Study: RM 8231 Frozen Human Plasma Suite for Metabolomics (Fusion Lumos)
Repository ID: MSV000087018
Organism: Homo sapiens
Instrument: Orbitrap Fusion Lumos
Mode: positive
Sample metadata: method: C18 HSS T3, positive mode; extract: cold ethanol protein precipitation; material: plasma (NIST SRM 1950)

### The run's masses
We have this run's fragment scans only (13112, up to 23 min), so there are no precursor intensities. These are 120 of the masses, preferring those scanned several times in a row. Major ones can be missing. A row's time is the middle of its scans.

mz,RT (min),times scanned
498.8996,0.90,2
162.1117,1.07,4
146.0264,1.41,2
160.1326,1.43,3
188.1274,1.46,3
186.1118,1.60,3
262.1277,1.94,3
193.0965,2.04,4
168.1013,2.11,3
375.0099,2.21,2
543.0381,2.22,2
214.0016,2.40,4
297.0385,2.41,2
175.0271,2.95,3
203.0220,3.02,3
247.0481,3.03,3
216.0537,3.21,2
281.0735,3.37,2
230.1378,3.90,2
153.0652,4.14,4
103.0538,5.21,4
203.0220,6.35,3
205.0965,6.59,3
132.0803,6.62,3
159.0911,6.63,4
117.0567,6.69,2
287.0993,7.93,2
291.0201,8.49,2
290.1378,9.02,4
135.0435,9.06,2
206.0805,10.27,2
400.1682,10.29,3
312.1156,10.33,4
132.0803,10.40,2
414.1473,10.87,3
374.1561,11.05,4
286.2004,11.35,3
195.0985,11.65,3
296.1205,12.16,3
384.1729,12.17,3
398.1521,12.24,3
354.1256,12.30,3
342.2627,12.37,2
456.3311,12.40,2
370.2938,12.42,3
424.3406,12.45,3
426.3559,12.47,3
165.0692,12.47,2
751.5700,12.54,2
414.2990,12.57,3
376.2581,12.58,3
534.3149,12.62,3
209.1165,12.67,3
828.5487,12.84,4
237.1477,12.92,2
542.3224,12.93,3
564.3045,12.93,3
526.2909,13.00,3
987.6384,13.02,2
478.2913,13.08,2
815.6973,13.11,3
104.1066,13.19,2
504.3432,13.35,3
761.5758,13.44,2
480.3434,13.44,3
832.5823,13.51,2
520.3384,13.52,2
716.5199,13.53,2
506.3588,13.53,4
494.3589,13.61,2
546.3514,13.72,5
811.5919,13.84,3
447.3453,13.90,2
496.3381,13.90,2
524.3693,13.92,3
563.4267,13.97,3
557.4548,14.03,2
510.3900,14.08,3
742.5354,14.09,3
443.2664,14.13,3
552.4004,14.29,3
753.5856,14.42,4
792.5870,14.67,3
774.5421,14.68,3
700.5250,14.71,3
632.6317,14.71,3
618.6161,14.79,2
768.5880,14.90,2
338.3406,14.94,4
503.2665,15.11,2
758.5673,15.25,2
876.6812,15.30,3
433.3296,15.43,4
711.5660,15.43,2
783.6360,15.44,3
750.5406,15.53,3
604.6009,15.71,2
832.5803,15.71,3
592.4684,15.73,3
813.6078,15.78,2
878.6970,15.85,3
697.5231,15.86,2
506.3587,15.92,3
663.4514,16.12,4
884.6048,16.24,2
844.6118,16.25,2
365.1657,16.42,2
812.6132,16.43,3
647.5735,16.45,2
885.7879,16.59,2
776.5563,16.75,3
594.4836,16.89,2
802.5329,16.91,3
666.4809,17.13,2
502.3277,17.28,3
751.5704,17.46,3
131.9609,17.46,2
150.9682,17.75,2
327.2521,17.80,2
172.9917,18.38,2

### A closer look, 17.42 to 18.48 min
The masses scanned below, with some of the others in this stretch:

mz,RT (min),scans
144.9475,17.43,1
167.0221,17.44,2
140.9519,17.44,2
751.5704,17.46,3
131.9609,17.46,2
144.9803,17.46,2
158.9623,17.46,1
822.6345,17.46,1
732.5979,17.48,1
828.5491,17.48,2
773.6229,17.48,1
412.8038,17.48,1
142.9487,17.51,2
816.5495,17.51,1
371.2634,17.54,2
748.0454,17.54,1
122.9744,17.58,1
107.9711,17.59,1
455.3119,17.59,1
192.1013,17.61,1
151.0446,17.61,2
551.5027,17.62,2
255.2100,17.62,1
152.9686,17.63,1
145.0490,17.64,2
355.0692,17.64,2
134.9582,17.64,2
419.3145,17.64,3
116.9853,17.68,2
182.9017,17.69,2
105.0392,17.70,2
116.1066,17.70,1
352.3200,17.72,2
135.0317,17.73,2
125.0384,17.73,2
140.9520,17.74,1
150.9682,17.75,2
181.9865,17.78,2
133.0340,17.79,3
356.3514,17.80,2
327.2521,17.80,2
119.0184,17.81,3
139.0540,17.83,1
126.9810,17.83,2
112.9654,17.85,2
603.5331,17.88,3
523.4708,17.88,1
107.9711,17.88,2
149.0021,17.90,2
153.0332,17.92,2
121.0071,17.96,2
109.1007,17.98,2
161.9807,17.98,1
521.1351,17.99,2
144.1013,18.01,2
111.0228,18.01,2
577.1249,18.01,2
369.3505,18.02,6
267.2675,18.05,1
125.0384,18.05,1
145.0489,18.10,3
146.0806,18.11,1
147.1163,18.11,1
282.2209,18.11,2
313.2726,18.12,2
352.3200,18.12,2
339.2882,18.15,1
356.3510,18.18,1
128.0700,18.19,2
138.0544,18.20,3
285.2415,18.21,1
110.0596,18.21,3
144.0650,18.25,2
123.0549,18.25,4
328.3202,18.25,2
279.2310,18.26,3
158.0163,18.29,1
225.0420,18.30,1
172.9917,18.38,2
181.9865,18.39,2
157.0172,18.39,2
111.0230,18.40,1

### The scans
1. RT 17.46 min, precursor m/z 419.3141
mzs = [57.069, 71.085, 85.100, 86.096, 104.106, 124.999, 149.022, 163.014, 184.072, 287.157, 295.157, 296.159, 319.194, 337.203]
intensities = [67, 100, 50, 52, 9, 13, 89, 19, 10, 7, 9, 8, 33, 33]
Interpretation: Small ions: 104.106 C5H14NO+, 86.096 C5H12N+, 85.100 C6H13+, 71.085 C5H11+, 57.069 C4H9+. Formula: undetermined. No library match.

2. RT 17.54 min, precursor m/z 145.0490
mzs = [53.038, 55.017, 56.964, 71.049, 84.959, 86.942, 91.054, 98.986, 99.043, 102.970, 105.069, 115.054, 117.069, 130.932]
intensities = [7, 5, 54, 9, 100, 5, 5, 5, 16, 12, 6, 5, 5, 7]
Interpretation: The ion is C6H9O4+. Some main peaks are unassigned, so the spectrum may be mixed.

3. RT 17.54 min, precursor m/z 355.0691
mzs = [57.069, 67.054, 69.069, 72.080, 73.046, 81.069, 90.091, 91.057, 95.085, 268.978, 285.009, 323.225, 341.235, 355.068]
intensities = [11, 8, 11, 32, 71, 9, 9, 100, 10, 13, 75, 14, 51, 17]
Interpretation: Reads as metal adduct ion. Confidence 0.97.

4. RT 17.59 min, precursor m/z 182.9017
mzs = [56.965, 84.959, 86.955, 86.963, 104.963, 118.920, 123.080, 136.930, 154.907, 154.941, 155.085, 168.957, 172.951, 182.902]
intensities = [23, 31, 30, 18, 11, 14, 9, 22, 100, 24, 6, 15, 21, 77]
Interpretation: Reads as inorganic or metal-containing ion. Confidence 0.80.

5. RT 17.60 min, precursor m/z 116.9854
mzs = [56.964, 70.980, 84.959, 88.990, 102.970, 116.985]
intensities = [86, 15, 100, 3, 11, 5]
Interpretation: Reads as inorganic or metal-containing ion. Confidence 0.80.

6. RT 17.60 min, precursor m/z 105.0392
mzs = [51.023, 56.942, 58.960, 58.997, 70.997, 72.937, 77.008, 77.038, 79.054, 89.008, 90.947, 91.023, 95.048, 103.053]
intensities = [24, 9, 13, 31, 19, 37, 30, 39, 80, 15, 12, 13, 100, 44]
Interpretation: Neutral losses: C2H4 to 77.008, C2H6O to 58.997. Formula: undetermined. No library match.

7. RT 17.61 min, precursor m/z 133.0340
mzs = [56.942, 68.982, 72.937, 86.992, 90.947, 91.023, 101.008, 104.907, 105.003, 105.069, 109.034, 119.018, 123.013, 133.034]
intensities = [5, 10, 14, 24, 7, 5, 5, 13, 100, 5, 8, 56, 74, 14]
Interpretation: Probably not a sample metabolite as such: magnesium adduct ion, MgC3H9O4+. Confidence 0.97.

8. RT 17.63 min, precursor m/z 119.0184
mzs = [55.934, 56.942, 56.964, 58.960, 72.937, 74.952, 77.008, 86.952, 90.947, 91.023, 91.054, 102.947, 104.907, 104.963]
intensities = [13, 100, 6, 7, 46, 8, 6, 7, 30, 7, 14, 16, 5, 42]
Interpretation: Reads as inorganic or metal-containing ion. Confidence 0.80.

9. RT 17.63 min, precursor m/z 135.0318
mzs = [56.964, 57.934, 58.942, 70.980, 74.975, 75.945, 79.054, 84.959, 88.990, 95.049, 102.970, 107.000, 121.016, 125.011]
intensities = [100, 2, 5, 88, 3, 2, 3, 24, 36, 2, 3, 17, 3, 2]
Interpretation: Neutral losses: C2H4 to 107.000, C2H6O to 88.990. Formula: undetermined. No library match.

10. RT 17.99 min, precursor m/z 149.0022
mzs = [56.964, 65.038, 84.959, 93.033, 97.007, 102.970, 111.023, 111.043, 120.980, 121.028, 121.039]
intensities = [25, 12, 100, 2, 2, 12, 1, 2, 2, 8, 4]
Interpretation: Reads as inorganic or metal-containing ion. A better scan would help confirm this. Confidence 0.77.

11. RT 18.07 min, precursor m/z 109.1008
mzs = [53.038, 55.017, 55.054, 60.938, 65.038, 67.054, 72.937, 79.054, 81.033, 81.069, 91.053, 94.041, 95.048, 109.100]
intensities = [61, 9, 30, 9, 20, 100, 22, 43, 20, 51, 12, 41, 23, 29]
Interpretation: The ion is C8H13+. Confidence 0.99.
Fragment ions:
- 109.100 C8H13+ (precursor)
- 81.069 C6H9+ (loss of C2H4)
- 79.054 C6H7+ (loss of C2H6)
- 67.054 C5H7+ (loss of C3H6)
- 65.038 C5H5+ (loss of C3H8)
- 55.054 C4H7+ (loss of C4H6)
- 53.038 C4H5+ (loss of C4H8)

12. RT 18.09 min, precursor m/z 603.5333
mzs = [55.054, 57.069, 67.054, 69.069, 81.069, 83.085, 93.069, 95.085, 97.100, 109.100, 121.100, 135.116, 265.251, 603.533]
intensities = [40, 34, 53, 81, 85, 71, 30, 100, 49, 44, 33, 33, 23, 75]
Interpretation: Ion C39H71O4+, likely [M+H-H2O]+ of C39H72O5; structure open. Confidence 0.95. Class: Glycerolipids.
Fragment ions:
- 603.533 C39H71O4+ (precursor)
- 265.251 C18H33O+
- 135.116 C10H15+
- 121.100 C9H13+
- 109.100 C8H13+
- 97.100 C7H13+
- 95.085 C7H11+
- 93.069 C7H9+
- 83.085 C6H11+
- 81.069 C6H9+
- 69.069 C5H9+
- 67.054 C5H7+
- 57.069 C4H9+
- 55.054 C4H7+

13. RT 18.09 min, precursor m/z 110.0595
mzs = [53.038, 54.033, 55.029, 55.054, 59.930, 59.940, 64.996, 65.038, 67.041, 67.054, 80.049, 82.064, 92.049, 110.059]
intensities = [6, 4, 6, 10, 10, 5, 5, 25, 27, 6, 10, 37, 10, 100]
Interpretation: The ion is C6H8NO+. Confidence 1.00.
Fragment ions:
- 110.059 C6H8NO+ (precursor)
- 92.049 C6H6N+ (loss of H2O)
- 82.064 C5H8N+ (loss of CO)
- 80.049 C5H6N+ (loss of CH2O)
- 67.054 C5H7+ (loss of HNCO)
- 65.038 C5H5+ (loss of CH3NO)
- 55.054 C4H7+ (loss of C2HNO)
- 54.033 C3H4N+ (loss of C3H4O)
- 53.038 C4H5+ (loss of C2H3NO)

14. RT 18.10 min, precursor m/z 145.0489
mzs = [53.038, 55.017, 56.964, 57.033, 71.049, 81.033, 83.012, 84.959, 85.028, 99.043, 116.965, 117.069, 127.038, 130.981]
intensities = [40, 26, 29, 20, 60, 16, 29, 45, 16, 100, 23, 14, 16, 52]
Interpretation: The ion is C6H9O4+. Confidence 1.00.
Fragment ions:
- 127.038 C6H7O3+ (loss of H2O)
- 99.043 C5H7O2+ (loss of CH2O2)
- 85.028 C4H5O2+ (loss of C2H4O2)
- 83.012 C4H3O2+ (loss of C2H6O2)
- 81.033 C5H5O+ (loss of CH2O2 + H2O)
- 71.049 C4H7O+ (loss of C2H2O3)
- 57.033 C3H5O+ (loss of C3H4O3)
- 55.017 C3H3O+ (loss of C3H6O3)
- 53.038 C4H5+ (loss of C2H4O4)

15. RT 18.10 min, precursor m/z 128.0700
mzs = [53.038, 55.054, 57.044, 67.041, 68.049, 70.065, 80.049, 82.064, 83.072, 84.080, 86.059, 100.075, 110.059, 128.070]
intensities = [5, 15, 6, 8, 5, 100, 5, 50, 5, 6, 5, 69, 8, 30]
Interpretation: The ion is C6H10NO2+. Confidence 0.99.
Fragment ions:
- 128.070 C6H10NO2+ (precursor)
- 110.059 C6H8NO+ (loss of H2O)
- 100.075 C5H10NO+ (loss of CO)
- 86.059 C4H8NO+ (loss of C2H2O)
- 84.080 C5H10N+ (loss of CO2)
- 82.064 C5H8N+ (loss of CH2O2)
- 80.049 C5H6N+ (loss of CH4O2)
- 70.065 C4H8N+ (loss of C2H2O2)
- 68.049 C4H6N+ (loss of C2H4O2)
- 55.054 C4H7+ (loss of C2H3NO2)
- 53.038 C4H5+ (loss of C2H5NO2)

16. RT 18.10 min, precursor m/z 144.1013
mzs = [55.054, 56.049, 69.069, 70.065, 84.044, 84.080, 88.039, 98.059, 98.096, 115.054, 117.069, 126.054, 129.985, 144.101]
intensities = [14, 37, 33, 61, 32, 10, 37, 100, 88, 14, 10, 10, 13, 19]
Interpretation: The ion is C7H14NO2+. May be an in-source fragment. Confidence 0.99.
Fragment ions:
- 144.101 C7H14NO2+ (precursor)
- 98.096 C6H12N+ (loss of CH2O2)
- 98.059 C5H8NO+ (loss of C2H6O)
- 88.039 C3H6NO2+ (loss of C4H8)
- 84.080 C5H10N+ (loss of C2H4O2)
- 84.044 C4H6NO+ (loss of C3H8O)
- 70.065 C4H8N+ (loss of C3H6O2)
- 69.069 C5H9+ (loss of C2H5NO2)
- 56.049 C3H6N+ (loss of C4H8O2)
- 55.054 C4H7+ (loss of C3H7NO2)

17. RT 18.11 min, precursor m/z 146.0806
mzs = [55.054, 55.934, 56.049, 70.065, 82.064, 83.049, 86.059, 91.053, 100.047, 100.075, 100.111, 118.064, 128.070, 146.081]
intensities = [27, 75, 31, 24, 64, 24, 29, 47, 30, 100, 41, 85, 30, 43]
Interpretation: The ion is C6H12NO3+. This ion alone may not settle the call. Confidence 0.97.
Fragment ions:
- 146.081 C6H12NO3+ (precursor)
- 128.070 C6H10NO2+ (loss of H2O)
- 100.075 C5H10NO+ (loss of CH2O2)
- 86.059 C4H8NO+ (loss of C2H4O2)
- 83.049 C5H7O+ (loss of CH5NO2)
- 82.064 C5H8N+ (loss of CH2O2 + H2O)
- 70.065 C4H8N+ (loss of C2H4O3)
- 56.049 C3H6N+ (loss of C3H6O3)
- 55.054 C4H7+ (loss of C2H5NO3)

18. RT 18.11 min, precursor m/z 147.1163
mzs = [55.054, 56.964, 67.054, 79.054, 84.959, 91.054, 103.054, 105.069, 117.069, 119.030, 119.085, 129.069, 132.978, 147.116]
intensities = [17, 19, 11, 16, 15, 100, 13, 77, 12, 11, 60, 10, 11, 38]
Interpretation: The ion is C11H15+. Confidence 0.99.
Fragment ions:
- 147.116 C11H15+ (precursor)
- 119.085 C9H11+ (loss of C2H4)
- 117.069 C9H9+ (loss of C2H6)
- 105.069 C8H9+ (loss of C3H6)
- 103.054 C8H7+ (loss of C3H8)
- 91.054 C7H7+ (loss of C4H8)
- 79.054 C6H7+ (loss of C5H8)
- 67.054 C5H7+ (loss of C6H8)
- 55.054 C4H7+ (loss of C7H8)

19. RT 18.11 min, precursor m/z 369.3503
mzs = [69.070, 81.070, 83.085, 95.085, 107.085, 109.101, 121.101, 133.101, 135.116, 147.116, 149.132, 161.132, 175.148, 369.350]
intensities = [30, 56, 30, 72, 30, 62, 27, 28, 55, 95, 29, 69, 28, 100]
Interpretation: The ion is C27H45+. Confidence 1.00. Class: Steroids and steroid derivatives.
Possible structures (probability):
- Cholestan-3-One, CC(C)CCCC(C)C1CCC2C3CCC4CC(=O)CCC4(C)C3CCC12C as [M+H-H2O]+ 18%
- 5-beta-cholestan-3-beta,6-beta-diol, CC(C)CCCC(C)C1CCC2C3CC(O)C4CC(O)CCC4(C)C3CCC12C as [M+H-2H2O]+ 7%
- 5beta-cholestane-3alpha,7alpha-diol, CC(C)CCCC(C)C1CCC2C3C(O)CC4CC(O)CCC4(C)C3CCC12C as [M+H-2H2O]+ 6%
- 5alpha-Hydroxycholesterol, CC(C)CCCC(C)C1CCC2C3CCC4(O)CC(O)CCC4(C)C3CCC12C as [M+H-2H2O]+ 6%
- CC(C)CCCC(C)C1CCC2C3CCC4CC(O)CC(O)C4(C)C3CCC12C as [M+H-2H2O]+ 5%
- something else 58%
Fragment ions:
- 369.350 C27H45+ (precursor)
- 175.148 C13H19+
- 161.132 C12H17+
- 149.132 C11H17+
- 147.116 C11H15+
- 135.116 C10H15+
- 133.101 C10H13+
- 121.101 C9H13+
- 109.101 C8H13+
- 107.085 C8H11+
- 95.085 C7H11+
- 83.085 C6H11+
- 81.070 C6H9+
- 69.070 C5H9+

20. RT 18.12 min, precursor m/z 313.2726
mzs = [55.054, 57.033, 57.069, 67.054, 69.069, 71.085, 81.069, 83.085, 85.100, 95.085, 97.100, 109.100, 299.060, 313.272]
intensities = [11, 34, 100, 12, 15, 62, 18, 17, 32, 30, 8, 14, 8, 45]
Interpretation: [M+H-H2O]+ of MG 16:0, C19H38O4. Confidence 0.92.
Fragment ions:
- 313.272 C19H37O3+ (precursor)
- 109.100 C8H13+
- 97.100 C7H13+
- 95.085 C7H11+
- 85.100 C6H13+
- 83.085 C6H11+
- 81.069 C6H9+
- 71.085 C5H11+
- 69.069 C5H9+
- 67.054 C5H7+
- 57.069 C4H9+
- 57.033 C3H5O+
- 55.054 C4H7+

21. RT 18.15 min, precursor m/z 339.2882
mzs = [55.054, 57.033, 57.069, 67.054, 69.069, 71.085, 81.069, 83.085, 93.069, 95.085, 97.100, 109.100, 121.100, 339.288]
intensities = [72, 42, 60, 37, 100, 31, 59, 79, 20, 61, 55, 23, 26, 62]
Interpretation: Ion C21H39O3+, likely [M+H-H2O]+ of C21H40O4; structure open. Confidence 0.98. Class: Glycerolipids.
Fragment ions:
- 339.288 C21H39O3+ (precursor)
- 121.100 C9H13+
- 109.100 C8H13+
- 97.100 C7H13+
- 95.085 C7H11+
- 93.069 C7H9+
- 83.085 C6H11+
- 81.069 C6H9+
- 71.085 C5H11+
- 69.069 C5H9+
- 67.054 C5H7+
- 57.069 C4H9+
- 57.033 C3H5O+
- 55.054 C4H7+

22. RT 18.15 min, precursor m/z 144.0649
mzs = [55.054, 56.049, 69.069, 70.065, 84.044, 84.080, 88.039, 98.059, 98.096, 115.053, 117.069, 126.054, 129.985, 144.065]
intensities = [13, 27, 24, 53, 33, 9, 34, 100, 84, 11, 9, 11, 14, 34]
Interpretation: The ion is C6H10NO3+. Confidence 0.95.
Fragment ions:
- 144.065 C6H10NO3+ (precursor)
- 126.054 C6H8NO2+ (loss of H2O)
- 98.059 C5H8NO+ (loss of CH2O2)
- 88.039 C3H6NO2+ (loss of C3H4O)
- 84.044 C4H6NO+ (loss of C2H4O2)
- 70.065 C4H8N+ (loss of C2H2O3)
- 69.069 C5H9+ (loss of CHNO3)
- 56.049 C3H6N+ (loss of C3H4O3)
- 55.054 C4H7+ (loss of C2H3NO3)

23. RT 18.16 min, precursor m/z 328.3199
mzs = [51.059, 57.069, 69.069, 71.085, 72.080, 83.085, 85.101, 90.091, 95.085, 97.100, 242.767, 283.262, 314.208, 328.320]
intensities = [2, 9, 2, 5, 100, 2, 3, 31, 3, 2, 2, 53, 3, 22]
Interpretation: Ion C20H42NO2+, likely [M+H]+ of C20H41NO2; structure open. Confidence 0.96. Class: Fatty Acyls.
Possible structures for C20H41NO2 [M+H]+ (probability):
- 2-(dimethylamino)ethyl hexadecanoate, CCCCCCCCCCCCCCCC(=O)OCCN(C)C 16%
- 1-(dimethylamino)ethyl hexadecanoate, CCCCCCCCCCCCCCCC(=O)OC(C)N(C)C 9%
- something else 75%
Fragment ions:
- 328.320 C20H42NO2+ (precursor)
- 90.091 C4H12NO+
- 72.080 C4H10N+
- 71.085 C5H11+
- 57.069 C4H9+

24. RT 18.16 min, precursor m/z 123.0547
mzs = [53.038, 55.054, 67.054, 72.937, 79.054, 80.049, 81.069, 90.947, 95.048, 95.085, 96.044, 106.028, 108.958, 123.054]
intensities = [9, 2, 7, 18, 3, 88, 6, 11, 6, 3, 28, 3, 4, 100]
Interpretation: C6H6N2O, [M+H]+: Nicotinamide or an isomer (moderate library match). NC(=O)c1cccnc1 The isomer Isonicotinamide (NC(=O)c1ccncc1) fits about as well. Belongs to Pyridines and derivatives.
Fragment ions:
- 123.054 C6H7N2O+ (precursor)
- 106.028 C6H4NO+ (loss of NH3)
- 96.044 C5H6NO+ (loss of HCN)
- 80.049 C5H6N+ (loss of HNCO)
- 53.038 C4H5+ (loss of C2H2N2O)

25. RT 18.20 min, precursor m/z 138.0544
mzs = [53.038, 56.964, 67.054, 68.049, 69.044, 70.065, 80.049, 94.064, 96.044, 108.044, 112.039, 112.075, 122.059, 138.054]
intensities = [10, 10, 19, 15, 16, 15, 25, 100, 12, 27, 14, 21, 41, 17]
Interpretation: The ion is C7H8NO2+. Confidence 1.00.
Fragment ions:
- 138.054 C7H8NO2+ (precursor)
- 112.039 C5H6NO2+ (loss of C2H2)
- 108.044 C6H6NO+ (loss of CH2O)
- 96.044 C5H6NO+ (loss of C2H2O)
- 94.064 C6H8N+ (loss of CO2)
- 80.049 C5H6N+ (loss of C2H2O2)
- 68.049 C4H6N+ (loss of C3H2O2)
- 67.054 C5H7+ (loss of C2HNO2)
- 53.038 C4H5+ (loss of C3H3NO2)

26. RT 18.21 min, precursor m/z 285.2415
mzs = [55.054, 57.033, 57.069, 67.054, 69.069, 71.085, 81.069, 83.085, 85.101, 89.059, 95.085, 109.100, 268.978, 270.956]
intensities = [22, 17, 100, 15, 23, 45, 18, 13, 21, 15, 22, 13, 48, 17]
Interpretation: The ion is C17H33O3+. Confidence 0.99.
Fragment ions:
- 109.100 C8H13+
- 95.085 C7H11+
- 85.101 C6H13+
- 83.085 C6H11+
- 81.069 C6H9+
- 71.085 C5H11+
- 69.069 C5H9+
- 67.054 C5H7+
- 57.069 C4H9+
- 57.033 C3H5O+
- 55.054 C4H7+

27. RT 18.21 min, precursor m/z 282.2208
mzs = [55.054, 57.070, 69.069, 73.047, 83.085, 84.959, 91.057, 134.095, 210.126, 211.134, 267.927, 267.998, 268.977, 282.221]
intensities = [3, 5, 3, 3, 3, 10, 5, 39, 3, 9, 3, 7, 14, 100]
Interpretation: The ion is C20H28N+. Confidence 0.98.
Possible structures for C20H27N [M+H]+ (probability):
- N-phenyl-4-(2,4,4-trimethylpentan-2-yl)aniline, CC(C)(C)CC(C)(C)c1ccc(Nc2ccccc2)cc1 11%
- DBDPA, CC(C)(C)c1ccc(Nc2ccc(C(C)(C)C)cc2)cc1 4%
- something else 85%
Fragment ions:
- 282.221 C20H28N+ (precursor)
- 211.134 C15H17N+•
- 210.126 C15H16N+ (loss of C5H12)
- 134.095 C9H12N+
- 83.085 C6H11+
- 69.069 C5H9+
- 57.070 C4H9+
- 55.054 C4H7+

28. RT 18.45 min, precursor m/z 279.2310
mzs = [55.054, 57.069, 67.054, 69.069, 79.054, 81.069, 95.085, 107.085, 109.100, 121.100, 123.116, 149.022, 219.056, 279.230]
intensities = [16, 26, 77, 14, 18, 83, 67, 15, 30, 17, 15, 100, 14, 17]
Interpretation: The ion is C18H31O2+. Confidence 1.00. Class: Fatty Acyls.
Fragment ions:
- 279.230 C18H31O2+ (precursor)
- 123.116 C9H15+
- 121.100 C9H13+
- 109.100 C8H13+
- 107.085 C8H11+
- 95.085 C7H11+
- 81.069 C6H9+
- 79.054 C6H7+
- 69.069 C5H9+
- 67.054 C5H7+
- 57.069 C4H9+
- 55.054 C4H7+

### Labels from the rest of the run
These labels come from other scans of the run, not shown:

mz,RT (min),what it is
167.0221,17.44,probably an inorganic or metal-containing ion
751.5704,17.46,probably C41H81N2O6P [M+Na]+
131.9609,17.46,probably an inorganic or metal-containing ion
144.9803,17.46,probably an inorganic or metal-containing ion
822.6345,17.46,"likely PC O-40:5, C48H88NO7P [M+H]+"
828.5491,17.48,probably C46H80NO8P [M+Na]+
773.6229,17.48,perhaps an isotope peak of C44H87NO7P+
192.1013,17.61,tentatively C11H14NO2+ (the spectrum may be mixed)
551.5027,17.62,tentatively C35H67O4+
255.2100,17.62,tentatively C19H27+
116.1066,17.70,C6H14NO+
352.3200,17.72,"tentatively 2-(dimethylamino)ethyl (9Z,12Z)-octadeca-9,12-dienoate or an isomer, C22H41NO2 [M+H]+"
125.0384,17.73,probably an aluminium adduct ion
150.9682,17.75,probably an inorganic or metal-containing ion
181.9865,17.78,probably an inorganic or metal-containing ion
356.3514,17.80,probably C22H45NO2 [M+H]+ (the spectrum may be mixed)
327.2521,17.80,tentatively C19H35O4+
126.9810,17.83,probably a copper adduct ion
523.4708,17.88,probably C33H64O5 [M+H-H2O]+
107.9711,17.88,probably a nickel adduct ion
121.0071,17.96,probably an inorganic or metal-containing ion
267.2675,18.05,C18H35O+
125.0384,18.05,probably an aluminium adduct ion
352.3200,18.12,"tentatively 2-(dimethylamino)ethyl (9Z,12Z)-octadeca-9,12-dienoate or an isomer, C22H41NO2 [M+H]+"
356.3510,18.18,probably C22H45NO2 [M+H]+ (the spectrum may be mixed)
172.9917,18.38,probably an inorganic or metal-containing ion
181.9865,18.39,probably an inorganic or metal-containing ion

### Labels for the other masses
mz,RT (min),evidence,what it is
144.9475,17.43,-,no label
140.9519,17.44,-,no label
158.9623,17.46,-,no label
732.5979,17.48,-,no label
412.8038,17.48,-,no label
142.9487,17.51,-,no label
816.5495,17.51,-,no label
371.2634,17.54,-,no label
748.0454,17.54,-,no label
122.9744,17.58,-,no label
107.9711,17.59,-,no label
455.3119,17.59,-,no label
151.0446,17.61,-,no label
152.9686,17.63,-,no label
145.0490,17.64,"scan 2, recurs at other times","probably C6H9O4+ (the spectrum may be mixed) (perhaps background, or a peak's tail)"
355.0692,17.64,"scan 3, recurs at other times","probably a metal adduct ion (perhaps background, or a peak's tail)"
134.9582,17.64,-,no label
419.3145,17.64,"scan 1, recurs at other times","no label (perhaps background, or a peak's tail)"
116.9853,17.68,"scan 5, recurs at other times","probably an inorganic or metal-containing ion (perhaps background, or a peak's tail)"
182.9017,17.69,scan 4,probably an inorganic or metal-containing ion
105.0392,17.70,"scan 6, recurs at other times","no label (perhaps background, or a peak's tail)"
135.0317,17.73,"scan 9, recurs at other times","no label (perhaps background, or a peak's tail)"
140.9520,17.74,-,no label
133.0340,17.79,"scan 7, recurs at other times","probably a magnesium adduct ion (perhaps background, or a peak's tail)"
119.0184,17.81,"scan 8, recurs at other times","probably an inorganic or metal-containing ion (perhaps background, or a peak's tail)"
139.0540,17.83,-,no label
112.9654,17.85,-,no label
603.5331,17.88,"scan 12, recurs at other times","probably C39H72O5 [M+H-H2O]+ (perhaps background, or a peak's tail)"
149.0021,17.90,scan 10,probably an inorganic or metal-containing ion
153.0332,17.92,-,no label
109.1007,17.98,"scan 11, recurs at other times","C8H13+ (perhaps background, or a peak's tail)"
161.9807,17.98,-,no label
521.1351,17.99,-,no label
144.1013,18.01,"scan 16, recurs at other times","C7H14NO2+ (perhaps background, or a peak's tail)"
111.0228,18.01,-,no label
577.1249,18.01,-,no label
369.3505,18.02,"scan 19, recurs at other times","C27H45+ (perhaps background, or a peak's tail)"
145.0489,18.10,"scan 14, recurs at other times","C6H9O4+ (perhaps background, or a peak's tail)"
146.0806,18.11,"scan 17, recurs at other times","probably C6H12NO3+ (perhaps background, or a peak's tail)"
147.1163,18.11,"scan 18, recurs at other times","C11H15+ (perhaps background, or a peak's tail)"
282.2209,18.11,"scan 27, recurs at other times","C20H28N+ (perhaps background, or a peak's tail)"
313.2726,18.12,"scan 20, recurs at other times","MG 16:0, C19H38O4 [M+H-H2O]+ (perhaps background, or a peak's tail)"
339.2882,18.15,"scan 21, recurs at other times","probably C21H40O4 [M+H-H2O]+ (perhaps background, or a peak's tail)"
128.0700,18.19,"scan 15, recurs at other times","C6H10NO2+ (perhaps background, or a peak's tail)"
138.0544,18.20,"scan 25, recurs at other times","C7H8NO2+ (perhaps background, or a peak's tail)"
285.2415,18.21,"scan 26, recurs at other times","C17H33O3+ (perhaps background, or a peak's tail)"
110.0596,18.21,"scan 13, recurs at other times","C6H8NO+ (perhaps background, or a peak's tail)"
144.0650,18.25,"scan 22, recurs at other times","C6H10NO3+ (perhaps background, or a peak's tail)"
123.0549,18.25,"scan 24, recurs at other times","tentatively Nicotinamide or an isomer, C6H6N2O [M+H]+ (perhaps background, or a peak's tail)"
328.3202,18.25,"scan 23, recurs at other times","probably C20H41NO2 [M+H]+ (perhaps background, or a peak's tail)"
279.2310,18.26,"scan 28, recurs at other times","C18H31O2+ (perhaps background, or a peak's tail)"
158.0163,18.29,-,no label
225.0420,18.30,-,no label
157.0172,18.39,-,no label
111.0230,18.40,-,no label